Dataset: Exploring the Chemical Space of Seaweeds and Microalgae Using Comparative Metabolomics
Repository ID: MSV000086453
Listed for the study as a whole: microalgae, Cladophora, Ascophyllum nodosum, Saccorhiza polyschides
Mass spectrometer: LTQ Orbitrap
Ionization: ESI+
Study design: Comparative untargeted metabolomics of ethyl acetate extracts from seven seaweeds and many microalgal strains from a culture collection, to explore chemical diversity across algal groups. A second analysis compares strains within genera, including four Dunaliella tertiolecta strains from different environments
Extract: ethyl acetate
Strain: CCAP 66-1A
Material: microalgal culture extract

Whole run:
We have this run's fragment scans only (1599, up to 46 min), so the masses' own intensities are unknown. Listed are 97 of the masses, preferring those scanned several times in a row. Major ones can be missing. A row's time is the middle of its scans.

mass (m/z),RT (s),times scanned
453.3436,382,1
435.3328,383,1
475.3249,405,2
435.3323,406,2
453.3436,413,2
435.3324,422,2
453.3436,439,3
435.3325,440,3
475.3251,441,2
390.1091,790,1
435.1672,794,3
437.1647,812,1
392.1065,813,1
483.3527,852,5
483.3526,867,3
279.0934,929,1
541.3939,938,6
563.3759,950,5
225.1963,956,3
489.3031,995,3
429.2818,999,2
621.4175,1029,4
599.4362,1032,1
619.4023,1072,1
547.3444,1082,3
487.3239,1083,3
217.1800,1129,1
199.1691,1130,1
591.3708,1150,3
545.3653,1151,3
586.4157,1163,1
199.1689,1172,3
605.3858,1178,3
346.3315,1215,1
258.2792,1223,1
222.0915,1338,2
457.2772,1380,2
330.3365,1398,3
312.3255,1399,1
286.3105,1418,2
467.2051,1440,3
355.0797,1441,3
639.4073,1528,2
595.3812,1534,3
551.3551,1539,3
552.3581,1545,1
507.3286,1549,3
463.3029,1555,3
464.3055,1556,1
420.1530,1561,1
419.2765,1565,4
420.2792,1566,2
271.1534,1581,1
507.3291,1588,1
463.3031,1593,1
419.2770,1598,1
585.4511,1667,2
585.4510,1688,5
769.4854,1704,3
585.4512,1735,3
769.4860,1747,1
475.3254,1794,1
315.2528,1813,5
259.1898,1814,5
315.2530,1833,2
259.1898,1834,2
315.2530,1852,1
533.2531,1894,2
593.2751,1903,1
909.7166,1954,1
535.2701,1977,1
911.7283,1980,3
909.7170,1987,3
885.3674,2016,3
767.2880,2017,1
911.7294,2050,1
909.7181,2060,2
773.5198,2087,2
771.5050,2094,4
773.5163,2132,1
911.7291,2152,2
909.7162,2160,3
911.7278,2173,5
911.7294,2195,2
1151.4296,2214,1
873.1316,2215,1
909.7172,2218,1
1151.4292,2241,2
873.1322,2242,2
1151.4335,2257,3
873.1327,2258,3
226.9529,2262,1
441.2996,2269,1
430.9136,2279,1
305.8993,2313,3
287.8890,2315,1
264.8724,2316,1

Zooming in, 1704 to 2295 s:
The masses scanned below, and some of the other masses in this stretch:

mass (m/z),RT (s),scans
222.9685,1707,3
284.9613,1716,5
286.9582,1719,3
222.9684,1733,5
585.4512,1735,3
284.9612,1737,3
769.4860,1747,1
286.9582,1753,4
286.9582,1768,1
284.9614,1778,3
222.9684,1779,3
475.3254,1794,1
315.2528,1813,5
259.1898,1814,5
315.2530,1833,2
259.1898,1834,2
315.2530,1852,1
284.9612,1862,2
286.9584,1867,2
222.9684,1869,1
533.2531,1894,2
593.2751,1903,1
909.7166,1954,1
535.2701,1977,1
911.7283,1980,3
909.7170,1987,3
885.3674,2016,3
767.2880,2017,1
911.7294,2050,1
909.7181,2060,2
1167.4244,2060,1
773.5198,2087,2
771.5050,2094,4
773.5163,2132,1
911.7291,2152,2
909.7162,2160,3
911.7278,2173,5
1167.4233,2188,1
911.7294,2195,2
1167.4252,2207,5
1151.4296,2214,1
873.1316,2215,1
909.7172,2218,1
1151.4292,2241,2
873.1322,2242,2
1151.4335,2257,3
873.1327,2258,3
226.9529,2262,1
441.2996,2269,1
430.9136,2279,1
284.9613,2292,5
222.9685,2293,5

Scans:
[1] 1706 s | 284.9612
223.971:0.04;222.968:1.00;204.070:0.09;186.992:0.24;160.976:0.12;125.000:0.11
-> Level 2: Tris(2-chloroethyl) phosphate | C6H12Cl3O4P | [M+H]+ | O=P(OCCCl)(OCCCl)OCCCl Regioisomers cannot be ruled out by MS2. (Organic phosphoric acids and derivatives)

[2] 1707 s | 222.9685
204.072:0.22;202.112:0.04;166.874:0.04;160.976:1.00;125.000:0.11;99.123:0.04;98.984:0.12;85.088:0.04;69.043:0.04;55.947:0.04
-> The ion is C4H10Cl2O4P+. May be an in-source fragment.

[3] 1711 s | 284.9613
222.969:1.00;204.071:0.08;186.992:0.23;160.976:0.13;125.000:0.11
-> [M+H]+ of C6H12Cl3O4P; a weak lead is Tris(2-chloroethyl) phosphate, O=P(OCCCl)(OCCCl)OCCCl or something close to it.
Ranked candidates for C6H12Cl3O4P [M+H]+: 0.43 Tris(2-chloroethyl) phosphate, O=P(OCCCl)(OCCCl)OCCCl; 0.57 not listed

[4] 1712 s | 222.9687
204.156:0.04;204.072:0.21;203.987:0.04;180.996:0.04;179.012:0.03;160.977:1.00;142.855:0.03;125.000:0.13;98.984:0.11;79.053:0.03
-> The ion is C4H10Cl2O4P+. May be an in-source fragment.

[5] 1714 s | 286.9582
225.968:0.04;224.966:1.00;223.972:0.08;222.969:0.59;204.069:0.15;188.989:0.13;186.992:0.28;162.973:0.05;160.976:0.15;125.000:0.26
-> Ion formula probably C6H13Cl3O4P+. The selected precursor is its M+2 isotope peak.

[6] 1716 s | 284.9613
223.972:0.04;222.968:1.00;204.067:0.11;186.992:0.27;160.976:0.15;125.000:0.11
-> C6H12Cl3O4P, seen as [M+H]+. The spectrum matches Tris(2-chloroethyl) phosphate, C(CCl)OP(=O)(OCCCl)OCCCl (MSI level 2).

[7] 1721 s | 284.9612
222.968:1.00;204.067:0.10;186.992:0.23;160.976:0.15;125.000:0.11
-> Level 2: Tris(2-chloroethyl) phosphate | C6H12Cl3O4P | [M+H]+ | O=P(OCCCl)(OCCCl)OCCCl

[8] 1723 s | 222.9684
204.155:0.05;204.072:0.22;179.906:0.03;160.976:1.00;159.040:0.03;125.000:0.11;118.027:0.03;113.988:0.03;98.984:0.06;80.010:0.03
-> The ion is C4H10Cl2O4P+. May be an in-source fragment.

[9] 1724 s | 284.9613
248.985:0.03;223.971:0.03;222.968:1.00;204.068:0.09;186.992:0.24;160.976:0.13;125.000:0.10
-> [M+H]+ of Tris(2-chloroethyl) phosphate (C6H12Cl3O4P); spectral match. O=P(OCCCl)(OCCCl)OCCCl. Class: Organic acids and derivatives > Organic phosphoric acids and derivatives.
Peak formulas, by exact mass: m/z 248.985 C6H12Cl2O4P+ loss of HCl

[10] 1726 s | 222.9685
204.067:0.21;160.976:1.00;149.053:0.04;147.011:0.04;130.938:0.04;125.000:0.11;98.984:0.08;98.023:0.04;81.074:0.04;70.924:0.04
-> The ion is C4H10Cl2O4P+. May be an in-source fragment.

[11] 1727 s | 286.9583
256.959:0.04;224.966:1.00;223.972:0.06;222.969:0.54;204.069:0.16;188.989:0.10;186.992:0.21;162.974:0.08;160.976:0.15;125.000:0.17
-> The ion is C6H13Cl3O4P+. The selected precursor is its M+2 isotope peak.

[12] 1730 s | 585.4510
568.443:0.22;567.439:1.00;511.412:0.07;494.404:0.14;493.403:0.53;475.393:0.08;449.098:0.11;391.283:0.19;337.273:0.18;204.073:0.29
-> Ion C37H61O5+, likely [M+H]+ of C37H60O5; structure open. A better scan would help confirm this.
Peak formulas, by exact mass: m/z 337.273 C21H37O3+; m/z 391.283 C24H39O4+; m/z 475.393 C34H51O+; m/z 493.403 C34H53O2+ loss of C3H8O3; m/z 567.439 C37H59O4+ loss of H2O

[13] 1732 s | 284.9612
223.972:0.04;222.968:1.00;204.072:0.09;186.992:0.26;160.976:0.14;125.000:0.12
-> Putatively Tris(2-chloroethyl) phosphate (C6H12Cl3O4P, [M+H]+): C(Cl)COP(=O)(OCCCl)OCCCl. Compound class: Organic acids and derivatives / Organic phosphoric acids and derivatives.

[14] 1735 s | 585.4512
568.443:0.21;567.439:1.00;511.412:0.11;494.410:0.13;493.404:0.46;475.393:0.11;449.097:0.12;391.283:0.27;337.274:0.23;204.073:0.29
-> Ion C37H61O5+, likely [M+H]+ of C37H60O5; structure open. A better scan would help confirm this.
Peak formulas, by exact mass: m/z 337.274 C21H37O3+; m/z 391.283 C24H39O4+; m/z 475.393 C34H51O+; m/z 493.404 C34H53O2+ loss of C3H8O3; m/z 567.439 C37H59O4+ loss of H2O

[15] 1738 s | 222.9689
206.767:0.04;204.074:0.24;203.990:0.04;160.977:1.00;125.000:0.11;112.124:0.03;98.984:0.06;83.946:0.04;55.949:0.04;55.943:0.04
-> Ion formula probably C4H10Cl2O4P+. A better scan would help confirm this.

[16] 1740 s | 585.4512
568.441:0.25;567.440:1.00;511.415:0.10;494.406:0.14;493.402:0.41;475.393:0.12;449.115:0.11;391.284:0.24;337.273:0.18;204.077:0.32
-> Ion C37H61O5+, likely [M+H]+ of C37H60O5; structure open.

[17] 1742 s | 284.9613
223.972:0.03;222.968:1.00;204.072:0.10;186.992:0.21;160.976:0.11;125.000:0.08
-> Neutral formula C6H12Cl3O4P ([M+H]+); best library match Tris(2-chloroethyl) phosphate, SMILES O=P(OCCCl)(OCCCl)OCCCl.

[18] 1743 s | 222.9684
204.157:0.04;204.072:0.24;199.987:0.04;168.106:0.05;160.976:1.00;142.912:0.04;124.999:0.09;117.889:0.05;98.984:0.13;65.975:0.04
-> [M+H]+ of C4H9Cl2O4P; a weak lead is Bis(2-chloroethyl) phosphate, O=P(O)(OCCCl)OCCCl or something close to it. A better scan would help confirm this.
Ranked candidates for C4H9Cl2O4P [M+H]+: 0.27 Bis(2-chloroethyl) phosphate, O=P(O)(OCCCl)OCCCl; 0.73 not listed

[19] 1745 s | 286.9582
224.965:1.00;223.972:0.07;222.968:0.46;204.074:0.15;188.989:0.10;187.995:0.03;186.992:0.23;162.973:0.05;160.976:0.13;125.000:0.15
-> Ion formula probably C6H13Cl3O4P+. The selected precursor is its M+2 isotope peak.

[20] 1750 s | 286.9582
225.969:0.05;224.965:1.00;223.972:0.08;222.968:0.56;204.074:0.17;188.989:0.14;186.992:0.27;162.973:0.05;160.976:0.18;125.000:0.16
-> Likely inorganic or metal-containing ion.

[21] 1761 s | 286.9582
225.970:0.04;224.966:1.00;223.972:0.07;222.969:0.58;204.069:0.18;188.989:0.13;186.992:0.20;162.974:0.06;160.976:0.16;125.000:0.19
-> Likely inorganic or metal-containing ion.

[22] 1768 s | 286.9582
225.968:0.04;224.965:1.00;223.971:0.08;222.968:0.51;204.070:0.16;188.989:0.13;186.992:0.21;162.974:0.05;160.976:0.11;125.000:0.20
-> Likely inorganic or metal-containing ion.

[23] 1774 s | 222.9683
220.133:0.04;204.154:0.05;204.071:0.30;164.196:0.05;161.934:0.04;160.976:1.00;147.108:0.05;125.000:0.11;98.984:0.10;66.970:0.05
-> The ion is C4H10Cl2O4P+. May be an in-source fragment.

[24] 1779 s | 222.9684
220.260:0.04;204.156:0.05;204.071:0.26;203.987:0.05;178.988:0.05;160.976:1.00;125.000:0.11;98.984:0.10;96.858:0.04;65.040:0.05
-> The ion is C4H10Cl2O4P+. May be an in-source fragment.

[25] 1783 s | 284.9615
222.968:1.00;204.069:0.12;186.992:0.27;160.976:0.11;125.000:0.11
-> Tris(2-chloroethyl) phosphate, C6H12Cl3O4P, [M+H]+, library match (level 2). SMILES O=P(OCCCl)(OCCCl)OCCCl. (Organic acids and derivatives / Organic phosphoric acids and derivatives)

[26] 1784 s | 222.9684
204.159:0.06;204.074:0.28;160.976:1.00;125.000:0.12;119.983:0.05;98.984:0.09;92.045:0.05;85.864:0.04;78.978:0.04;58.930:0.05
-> The ion is C4H10Cl2O4P+. May be an in-source fragment.

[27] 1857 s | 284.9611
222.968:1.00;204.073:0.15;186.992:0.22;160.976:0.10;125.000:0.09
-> [M+H]+ of C6H12Cl3O4P; a weak lead is Tris(2-chloroethyl) phosphate, O=P(OCCCl)(OCCCl)OCCCl or something close to it.
Ranked candidates for C6H12Cl3O4P [M+H]+: 0.42 Tris(2-chloroethyl) phosphate, O=P(OCCCl)(OCCCl)OCCCl; 0.58 not listed

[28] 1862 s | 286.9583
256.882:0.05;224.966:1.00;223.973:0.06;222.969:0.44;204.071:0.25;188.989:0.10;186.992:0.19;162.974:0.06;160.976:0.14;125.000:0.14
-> Likely inorganic or metal-containing ion.

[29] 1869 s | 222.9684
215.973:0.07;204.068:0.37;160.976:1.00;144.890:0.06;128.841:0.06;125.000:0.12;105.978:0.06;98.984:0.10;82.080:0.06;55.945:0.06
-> The ion is C4H10Cl2O4P+. May be an in-source fragment.

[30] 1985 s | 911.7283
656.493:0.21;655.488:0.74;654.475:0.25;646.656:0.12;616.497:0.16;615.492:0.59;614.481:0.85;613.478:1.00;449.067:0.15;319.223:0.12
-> Ion formula probably C55H100NaO8+.

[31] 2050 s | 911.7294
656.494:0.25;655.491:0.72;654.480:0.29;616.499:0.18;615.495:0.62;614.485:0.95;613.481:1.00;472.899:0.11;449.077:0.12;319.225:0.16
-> Ion formula probably C55H100NaO8+.
Peak formulas, by exact mass: m/z 319.225 C18H32NaO3+; m/z 615.495 C37H68NaO5+; m/z 655.491 C39H68NaO6+

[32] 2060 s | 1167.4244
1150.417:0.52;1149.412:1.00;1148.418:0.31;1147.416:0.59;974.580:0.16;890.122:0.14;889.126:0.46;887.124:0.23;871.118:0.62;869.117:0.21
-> Precursor loses H2O to 1149.412, HF to 1147.416.

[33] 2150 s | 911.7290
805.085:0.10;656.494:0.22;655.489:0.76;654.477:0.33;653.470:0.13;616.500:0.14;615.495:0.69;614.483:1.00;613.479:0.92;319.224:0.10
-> Ion formula probably C55H100NaO8+.
Peak formulas, by exact mass: m/z 319.224 C18H32NaO3+; m/z 613.479 C37H66NaO5+; m/z 615.495 C37H68NaO5+; m/z 655.489 C39H68NaO6+

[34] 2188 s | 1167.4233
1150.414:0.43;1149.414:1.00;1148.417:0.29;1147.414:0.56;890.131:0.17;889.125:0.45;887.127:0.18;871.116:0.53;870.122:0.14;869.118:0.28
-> Precursor loses H2O to 1149.414, HF to 1147.414.

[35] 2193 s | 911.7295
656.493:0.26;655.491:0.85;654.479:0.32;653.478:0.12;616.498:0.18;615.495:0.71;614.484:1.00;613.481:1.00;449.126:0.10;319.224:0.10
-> Ion formula probably C55H100NaO8+.
Peak formulas, by exact mass: m/z 319.224 C18H32NaO3+; m/z 615.495 C37H68NaO5+; m/z 655.491 C39H68NaO6+

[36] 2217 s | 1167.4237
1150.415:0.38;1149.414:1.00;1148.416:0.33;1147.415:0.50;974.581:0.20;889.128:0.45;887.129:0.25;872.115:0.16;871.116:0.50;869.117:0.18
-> Precursor loses H2O to 1149.414, HF to 1147.415.

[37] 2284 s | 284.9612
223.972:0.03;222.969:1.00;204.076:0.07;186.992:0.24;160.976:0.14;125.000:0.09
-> [M+H]+, C6H12Cl3O4P, O=P(OCCCl)(OCCCl)OCCCl, Tris(2-chloroethyl) phosphate [level 2]

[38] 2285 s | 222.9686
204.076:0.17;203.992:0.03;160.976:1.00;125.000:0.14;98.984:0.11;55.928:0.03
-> The ion is C4H10Cl2O4P+. May be an in-source fragment.

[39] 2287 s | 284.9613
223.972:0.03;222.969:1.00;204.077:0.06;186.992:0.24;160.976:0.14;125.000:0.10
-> Putatively Tris(2-chloroethyl) phosphate (C6H12Cl3O4P, [M+H]+): O=P(OCCCl)(OCCCl)OCCCl

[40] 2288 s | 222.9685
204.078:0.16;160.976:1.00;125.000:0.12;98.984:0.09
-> The ion is C4H10Cl2O4P+. May be an in-source fragment.

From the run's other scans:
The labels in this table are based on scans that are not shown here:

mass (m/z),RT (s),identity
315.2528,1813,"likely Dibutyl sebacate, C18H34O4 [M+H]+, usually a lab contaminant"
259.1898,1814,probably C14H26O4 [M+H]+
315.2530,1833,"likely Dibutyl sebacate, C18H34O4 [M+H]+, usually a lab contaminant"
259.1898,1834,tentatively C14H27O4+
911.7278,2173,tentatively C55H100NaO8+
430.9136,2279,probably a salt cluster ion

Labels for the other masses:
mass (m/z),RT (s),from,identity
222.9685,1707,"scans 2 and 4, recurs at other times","probably C4H10Cl2O4P+ (perhaps background, or a peak's tail)"
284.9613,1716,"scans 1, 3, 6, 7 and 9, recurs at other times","putatively Tris(2-chloroethyl) phosphate, C6H12Cl3O4P [M+H]+, usually a lab contaminant (perhaps background, or a peak's tail)"
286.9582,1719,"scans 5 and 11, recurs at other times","perhaps an isotope peak of C6H13Cl3O4P+ (perhaps background, or a peak's tail)"
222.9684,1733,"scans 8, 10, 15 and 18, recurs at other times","tentatively Bis(2-chloroethyl) phosphate or an isomer, C4H9Cl2O4P [M+H]+, usually a lab contaminant (perhaps background, or a peak's tail)"
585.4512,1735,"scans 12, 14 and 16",probably C37H60O5 [M+H]+
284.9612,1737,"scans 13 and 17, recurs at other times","putatively Tris(2-chloroethyl) phosphate, C6H12Cl3O4P [M+H]+, usually a lab contaminant (perhaps background, or a peak's tail)"
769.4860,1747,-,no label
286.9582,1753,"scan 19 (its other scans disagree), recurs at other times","perhaps an isotope peak of C6H13Cl3O4P+ (perhaps background, or a peak's tail)"
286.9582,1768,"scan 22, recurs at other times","probably an inorganic or metal-containing ion (perhaps background, or a peak's tail)"
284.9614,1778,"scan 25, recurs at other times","putatively Tris(2-chloroethyl) phosphate, C6H12Cl3O4P [M+H]+, usually a lab contaminant (perhaps background, or a peak's tail)"
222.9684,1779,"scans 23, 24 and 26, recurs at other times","probably C4H10Cl2O4P+ (perhaps background, or a peak's tail)"
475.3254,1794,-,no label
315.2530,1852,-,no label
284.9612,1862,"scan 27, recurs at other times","tentatively Tris(2-chloroethyl) phosphate or an isomer, C6H12Cl3O4P [M+H]+, usually a lab contaminant (perhaps background, or a peak's tail)"
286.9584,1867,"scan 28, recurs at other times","probably an inorganic or metal-containing ion (perhaps background, or a peak's tail)"
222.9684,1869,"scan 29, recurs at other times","probably C4H10Cl2O4P+ (perhaps background, or a peak's tail)"
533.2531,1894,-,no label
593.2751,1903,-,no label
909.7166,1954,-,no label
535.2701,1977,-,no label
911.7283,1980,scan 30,tentatively C55H100NaO8+
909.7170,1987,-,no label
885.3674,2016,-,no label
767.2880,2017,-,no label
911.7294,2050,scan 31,tentatively C55H100NaO8+
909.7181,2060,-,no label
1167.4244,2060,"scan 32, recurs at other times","no label (perhaps background, or a peak's tail)"
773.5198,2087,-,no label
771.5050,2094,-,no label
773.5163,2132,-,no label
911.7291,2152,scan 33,tentatively C55H100NaO8+
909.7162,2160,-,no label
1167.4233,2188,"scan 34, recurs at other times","no label (perhaps background, or a peak's tail)"
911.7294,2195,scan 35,tentatively C55H100NaO8+
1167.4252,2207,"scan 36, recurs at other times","no label (perhaps background, or a peak's tail)"
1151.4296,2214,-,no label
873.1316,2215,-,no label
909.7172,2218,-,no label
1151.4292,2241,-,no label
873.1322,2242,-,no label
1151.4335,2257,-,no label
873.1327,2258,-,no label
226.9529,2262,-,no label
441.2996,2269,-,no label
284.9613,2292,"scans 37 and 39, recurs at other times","putatively Tris(2-chloroethyl) phosphate, C6H12Cl3O4P [M+H]+, usually a lab contaminant (perhaps background, or a peak's tail)"
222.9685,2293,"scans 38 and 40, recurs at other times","probably C4H10Cl2O4P+ (perhaps background, or a peak's tail)"